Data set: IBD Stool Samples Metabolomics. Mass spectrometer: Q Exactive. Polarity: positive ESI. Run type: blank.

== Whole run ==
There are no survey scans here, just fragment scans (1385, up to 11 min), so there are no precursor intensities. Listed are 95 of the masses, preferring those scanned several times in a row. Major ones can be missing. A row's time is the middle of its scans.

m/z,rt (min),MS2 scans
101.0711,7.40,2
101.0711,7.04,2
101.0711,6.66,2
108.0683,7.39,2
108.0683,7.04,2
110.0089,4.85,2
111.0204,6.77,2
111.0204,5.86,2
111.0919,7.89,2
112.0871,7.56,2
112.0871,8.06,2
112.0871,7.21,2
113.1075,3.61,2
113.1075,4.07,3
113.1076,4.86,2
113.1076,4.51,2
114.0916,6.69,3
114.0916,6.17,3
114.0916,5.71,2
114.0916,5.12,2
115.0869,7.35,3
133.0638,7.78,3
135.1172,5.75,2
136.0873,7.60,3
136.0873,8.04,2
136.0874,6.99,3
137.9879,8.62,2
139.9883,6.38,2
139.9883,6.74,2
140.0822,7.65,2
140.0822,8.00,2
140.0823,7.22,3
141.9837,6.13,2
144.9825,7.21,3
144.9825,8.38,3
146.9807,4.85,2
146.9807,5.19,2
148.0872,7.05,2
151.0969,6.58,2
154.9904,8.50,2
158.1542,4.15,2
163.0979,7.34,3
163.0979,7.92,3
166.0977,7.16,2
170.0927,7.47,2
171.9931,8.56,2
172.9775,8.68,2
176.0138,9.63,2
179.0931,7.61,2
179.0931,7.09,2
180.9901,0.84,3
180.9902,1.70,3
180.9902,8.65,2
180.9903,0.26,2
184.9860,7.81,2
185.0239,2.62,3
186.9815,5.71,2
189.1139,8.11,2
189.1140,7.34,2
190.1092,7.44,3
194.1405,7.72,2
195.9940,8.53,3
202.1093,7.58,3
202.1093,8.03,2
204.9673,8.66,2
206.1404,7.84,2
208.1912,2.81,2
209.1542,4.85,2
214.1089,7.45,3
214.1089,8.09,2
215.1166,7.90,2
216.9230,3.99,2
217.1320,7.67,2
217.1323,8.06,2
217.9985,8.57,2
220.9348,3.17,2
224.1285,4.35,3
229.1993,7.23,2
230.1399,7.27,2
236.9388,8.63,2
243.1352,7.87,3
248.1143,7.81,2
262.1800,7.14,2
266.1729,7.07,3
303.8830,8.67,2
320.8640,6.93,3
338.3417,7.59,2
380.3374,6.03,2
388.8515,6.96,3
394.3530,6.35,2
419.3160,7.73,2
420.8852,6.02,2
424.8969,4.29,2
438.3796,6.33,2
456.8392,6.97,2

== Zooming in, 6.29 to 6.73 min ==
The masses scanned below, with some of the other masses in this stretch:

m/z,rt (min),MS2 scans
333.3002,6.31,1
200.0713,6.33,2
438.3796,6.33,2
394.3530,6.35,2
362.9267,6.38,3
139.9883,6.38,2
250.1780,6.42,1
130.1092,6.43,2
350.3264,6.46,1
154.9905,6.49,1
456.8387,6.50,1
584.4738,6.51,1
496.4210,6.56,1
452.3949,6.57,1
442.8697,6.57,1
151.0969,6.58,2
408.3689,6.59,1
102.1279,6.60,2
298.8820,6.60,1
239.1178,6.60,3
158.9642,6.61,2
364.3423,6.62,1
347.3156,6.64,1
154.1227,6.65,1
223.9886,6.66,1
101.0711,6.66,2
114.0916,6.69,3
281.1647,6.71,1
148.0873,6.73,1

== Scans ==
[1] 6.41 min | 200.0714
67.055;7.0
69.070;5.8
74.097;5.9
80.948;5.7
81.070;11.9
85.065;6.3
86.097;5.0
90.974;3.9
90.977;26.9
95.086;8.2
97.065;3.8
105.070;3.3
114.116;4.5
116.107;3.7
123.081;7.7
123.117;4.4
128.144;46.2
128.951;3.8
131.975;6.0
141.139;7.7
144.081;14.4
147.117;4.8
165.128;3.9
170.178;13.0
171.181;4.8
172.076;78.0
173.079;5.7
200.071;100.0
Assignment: Neutral losses: CO to 172.076. By mass alone: 144.081 C10H10N+, 123.081 C8H11O+, 67.055 C5H7+. No formula scored well. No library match.

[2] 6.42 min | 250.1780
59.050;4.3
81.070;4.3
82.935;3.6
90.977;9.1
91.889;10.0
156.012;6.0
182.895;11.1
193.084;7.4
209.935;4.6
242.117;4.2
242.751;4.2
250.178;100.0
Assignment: The ion is C13H25NNaO2+. Another ion of the same compound would help confirm this.

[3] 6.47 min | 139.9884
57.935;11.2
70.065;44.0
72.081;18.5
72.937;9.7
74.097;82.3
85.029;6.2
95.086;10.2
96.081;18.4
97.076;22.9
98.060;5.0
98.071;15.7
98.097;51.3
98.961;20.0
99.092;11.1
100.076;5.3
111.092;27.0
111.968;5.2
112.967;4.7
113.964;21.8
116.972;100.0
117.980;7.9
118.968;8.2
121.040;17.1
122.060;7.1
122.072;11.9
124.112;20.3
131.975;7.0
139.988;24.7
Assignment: Likely inorganic or metal-containing ion. This scan alone may not settle the call. Estimated probability 0.78.

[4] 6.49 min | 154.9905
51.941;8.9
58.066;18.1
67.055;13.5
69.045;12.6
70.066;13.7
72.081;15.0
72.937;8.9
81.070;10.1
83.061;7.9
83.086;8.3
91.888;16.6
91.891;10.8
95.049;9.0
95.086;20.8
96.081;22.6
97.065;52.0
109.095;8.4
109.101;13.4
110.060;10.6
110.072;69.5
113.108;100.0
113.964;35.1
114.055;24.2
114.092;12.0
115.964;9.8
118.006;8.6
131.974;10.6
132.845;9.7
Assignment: Likely inorganic or metal-containing ion. This scan alone may not settle the call. Estimated probability 0.78.

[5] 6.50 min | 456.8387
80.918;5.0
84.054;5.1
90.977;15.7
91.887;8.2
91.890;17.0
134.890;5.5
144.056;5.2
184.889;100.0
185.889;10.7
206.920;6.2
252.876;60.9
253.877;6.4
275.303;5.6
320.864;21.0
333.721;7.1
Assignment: Likely inorganic or metal-containing ion. Estimated probability 0.80.

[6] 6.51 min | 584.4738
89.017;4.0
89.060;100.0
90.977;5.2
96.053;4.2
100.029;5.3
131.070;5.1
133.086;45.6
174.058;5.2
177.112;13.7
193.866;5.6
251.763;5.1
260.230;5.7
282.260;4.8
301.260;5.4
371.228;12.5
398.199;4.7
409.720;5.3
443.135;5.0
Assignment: Tentatively CCCCCCCCCCCCCCOCCOCCOCCOCCOCCOCCOCCOCCO or a related isomer (C30H62O9, [M+NH4]+). Estimated probability 0.59. Likely class: Organooxygen compounds. This scan alone may not settle the call.
Peaks: 89.060: C4H9O2+; 131.070: C6H11O3+; 133.086: C6H13O3+; 177.112: C8H17O4+; 371.228: C16H35O9+

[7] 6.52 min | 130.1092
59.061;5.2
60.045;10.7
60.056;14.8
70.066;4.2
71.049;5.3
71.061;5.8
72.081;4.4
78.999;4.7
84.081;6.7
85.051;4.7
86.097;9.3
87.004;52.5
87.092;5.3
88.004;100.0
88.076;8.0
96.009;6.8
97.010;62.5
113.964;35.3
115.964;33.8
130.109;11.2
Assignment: Ion formula probably C4H12N5+. Some main peaks are unassigned, so the spectrum may be mixed.

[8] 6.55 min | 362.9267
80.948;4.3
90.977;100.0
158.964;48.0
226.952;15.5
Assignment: Likely salt cluster ion. Estimated probability 0.80.

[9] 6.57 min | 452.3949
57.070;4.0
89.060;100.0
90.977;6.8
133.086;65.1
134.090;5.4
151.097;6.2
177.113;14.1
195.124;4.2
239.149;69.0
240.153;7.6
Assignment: Likely CCCCCCCCCCCCCCOCCOCCOCCOCCOCCO or a close isomer (C24H50O6, [M+NH4]+). Estimated probability 0.74. Likely class: Organooxygen compounds.
Peaks: 57.070: C4H9+; 151.097: C6H15O4+; 195.124: C8H19O5+; 239.149: C10H23O6+

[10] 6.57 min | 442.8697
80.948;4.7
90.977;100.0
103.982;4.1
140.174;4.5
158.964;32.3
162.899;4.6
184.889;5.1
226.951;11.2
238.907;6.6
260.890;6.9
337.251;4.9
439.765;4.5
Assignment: Likely inorganic or metal-containing ion. Estimated probability 0.80.

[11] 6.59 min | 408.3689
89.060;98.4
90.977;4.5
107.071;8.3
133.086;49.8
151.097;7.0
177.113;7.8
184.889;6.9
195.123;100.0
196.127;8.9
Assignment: Tentatively 2-[2-[2-(2-tetradecoxyethoxy)ethoxy]ethoxy]ethanol, CCCCCCCCCCCCCCOCCOCCOCCOCCO or a related isomer (C22H46O5, [M+NH4]+). Estimated probability 0.63. Likely class: Organooxygen compounds.
Peaks: 107.071: C4H11O3+; 151.097: C6H15O4+; 195.123: C8H19O5+

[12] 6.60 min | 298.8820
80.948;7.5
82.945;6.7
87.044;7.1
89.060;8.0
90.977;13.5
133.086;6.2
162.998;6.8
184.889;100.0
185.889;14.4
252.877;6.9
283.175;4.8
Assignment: Likely inorganic or metal-containing ion. Estimated probability 0.80.

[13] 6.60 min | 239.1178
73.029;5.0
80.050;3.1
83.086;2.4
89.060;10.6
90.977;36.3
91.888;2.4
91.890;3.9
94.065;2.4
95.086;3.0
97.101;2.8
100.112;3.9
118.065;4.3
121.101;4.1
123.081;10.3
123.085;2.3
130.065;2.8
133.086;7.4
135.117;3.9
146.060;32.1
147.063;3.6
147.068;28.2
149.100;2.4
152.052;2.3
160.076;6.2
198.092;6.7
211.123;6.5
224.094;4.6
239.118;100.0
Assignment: Ion formula probably C15H15N2O+. This spectrum alone may not be enough to confirm it. Estimated probability 0.84.
Peaks: 80.050: C5H6N+; 94.065: C6H8N+; 95.086: C7H11+; 118.065: C8H8N+; 123.081: C8H11O+; 130.065: C9H8N+; 146.060: C9H8NO+; 147.068: C9H9NO+•; 160.076: C10H10NO+; 198.092: C13H12NO+; 211.123: C14H15N2+; 224.094: C14H12N2O+•; 239.118: C15H15N2O+ (precursor)

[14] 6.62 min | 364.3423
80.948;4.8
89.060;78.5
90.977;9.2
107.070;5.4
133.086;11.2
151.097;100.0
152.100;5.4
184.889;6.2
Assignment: Tentatively 2-[2-(2-tetradecoxyethoxy)ethoxy]ethanol, CCCCCCCCCCCCCCOCCOCCOCCO or a related isomer (C20H42O4, [M+NH4]+). Estimated probability 0.52. Likely class: Organooxygen compounds.
Peaks: 107.070: C4H11O3+; 151.097: C6H15O4+

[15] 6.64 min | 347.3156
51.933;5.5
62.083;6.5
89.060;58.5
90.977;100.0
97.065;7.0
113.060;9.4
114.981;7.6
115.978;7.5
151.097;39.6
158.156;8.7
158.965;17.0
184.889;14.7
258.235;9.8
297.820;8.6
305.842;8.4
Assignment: Elutes with scan 14, and together they fit one molecule, C20H42O4, as [M+NH4]+ there and [M+H]+ here. That would make the ion C20H43O4+.

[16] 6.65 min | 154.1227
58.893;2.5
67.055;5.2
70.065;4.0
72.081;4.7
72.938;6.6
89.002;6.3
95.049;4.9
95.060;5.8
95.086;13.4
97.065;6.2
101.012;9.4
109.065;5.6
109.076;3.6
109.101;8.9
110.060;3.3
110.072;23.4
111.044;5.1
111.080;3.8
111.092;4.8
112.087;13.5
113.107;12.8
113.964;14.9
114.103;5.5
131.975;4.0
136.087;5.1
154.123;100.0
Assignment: The ion is C9H16NO+.

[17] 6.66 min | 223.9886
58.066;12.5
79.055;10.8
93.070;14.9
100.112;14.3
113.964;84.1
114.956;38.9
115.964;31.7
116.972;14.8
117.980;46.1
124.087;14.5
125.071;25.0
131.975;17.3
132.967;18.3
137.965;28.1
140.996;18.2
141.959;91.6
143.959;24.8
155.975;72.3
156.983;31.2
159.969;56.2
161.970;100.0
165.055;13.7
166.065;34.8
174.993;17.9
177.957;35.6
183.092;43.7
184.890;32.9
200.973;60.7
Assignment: Likely inorganic or metal-containing ion. Estimated probability 0.80.

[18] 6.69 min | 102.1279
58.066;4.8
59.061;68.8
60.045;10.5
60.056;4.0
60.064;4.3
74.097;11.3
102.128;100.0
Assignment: The ion is C6H16N+.

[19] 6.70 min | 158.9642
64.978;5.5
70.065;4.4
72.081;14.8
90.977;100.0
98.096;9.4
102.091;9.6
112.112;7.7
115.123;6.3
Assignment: No formula scored well. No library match.

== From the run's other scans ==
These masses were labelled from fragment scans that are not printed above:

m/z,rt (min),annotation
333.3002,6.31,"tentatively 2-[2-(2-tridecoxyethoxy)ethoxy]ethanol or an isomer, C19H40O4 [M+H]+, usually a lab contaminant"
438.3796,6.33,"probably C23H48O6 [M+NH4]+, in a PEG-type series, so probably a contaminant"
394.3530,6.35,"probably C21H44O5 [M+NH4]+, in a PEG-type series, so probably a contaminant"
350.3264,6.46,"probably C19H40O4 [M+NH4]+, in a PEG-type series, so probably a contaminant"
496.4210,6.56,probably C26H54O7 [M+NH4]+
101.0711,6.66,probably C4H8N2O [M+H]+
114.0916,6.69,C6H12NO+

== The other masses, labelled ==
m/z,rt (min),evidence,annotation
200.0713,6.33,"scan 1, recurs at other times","not assigned (perhaps background, or a peak's tail)"
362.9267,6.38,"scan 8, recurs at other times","probably a salt cluster ion (perhaps background, or a peak's tail)"
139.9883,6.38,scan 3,probably an inorganic or metal-containing ion
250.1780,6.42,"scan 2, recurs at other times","probably C13H25NNaO2+ (perhaps background, or a peak's tail)"
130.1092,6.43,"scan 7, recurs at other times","tentatively C4H12N5+ (the spectrum may be mixed) (perhaps background, or a peak's tail)"
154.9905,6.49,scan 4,probably an inorganic or metal-containing ion
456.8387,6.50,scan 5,probably an inorganic or metal-containing ion
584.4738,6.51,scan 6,"tentatively CCCCCCCCCCCCCCOCCOCCOCCOCCOCCOCCOCCOCCO or an isomer, C30H62O9 [M+NH4]+, usually a lab contaminant"
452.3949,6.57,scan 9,"likely CCCCCCCCCCCCCCOCCOCCOCCOCCOCCO or an isomer, C24H50O6 [M+NH4]+, usually a lab contaminant"
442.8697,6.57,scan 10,probably an inorganic or metal-containing ion
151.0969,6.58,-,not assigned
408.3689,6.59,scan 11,"tentatively 2-[2-[2-(2-tetradecoxyethoxy)ethoxy]ethoxy]ethanol or an isomer, C22H46O5 [M+NH4]+, usually a lab contaminant"
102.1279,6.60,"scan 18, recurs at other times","probably C6H16N+ (perhaps background, or a peak's tail)"
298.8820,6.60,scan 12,probably an inorganic or metal-containing ion
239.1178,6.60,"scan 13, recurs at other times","tentatively C15H15N2O+ (perhaps background, or a peak's tail)"
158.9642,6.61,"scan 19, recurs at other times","not assigned (perhaps background, or a peak's tail)"
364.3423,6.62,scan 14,"tentatively 2-[2-(2-tetradecoxyethoxy)ethoxy]ethanol or an isomer, C20H42O4 [M+NH4]+, usually a lab contaminant"
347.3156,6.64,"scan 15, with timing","probably [M+H]+ of the molecule that gives 364.3423 (tentatively 2-[2-(2-tetradecoxyethoxy)ethoxy]ethanol or an isomer), usually a lab contaminant"
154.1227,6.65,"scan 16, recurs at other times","probably C9H16NO+ (perhaps background, or a peak's tail)"
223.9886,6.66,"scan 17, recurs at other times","probably an inorganic or metal-containing ion (perhaps background, or a peak's tail)"
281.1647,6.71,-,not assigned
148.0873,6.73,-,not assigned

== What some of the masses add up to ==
- At 6.62 min, 2 masses probably come from one molecule, tentatively 2-[2-(2-tetradecoxyethoxy)ethoxy]ethanol or an isomer (C20H42O4), usually a lab contaminant: 364.3423 [M+NH4]+ and 347.3156 [M+H]+.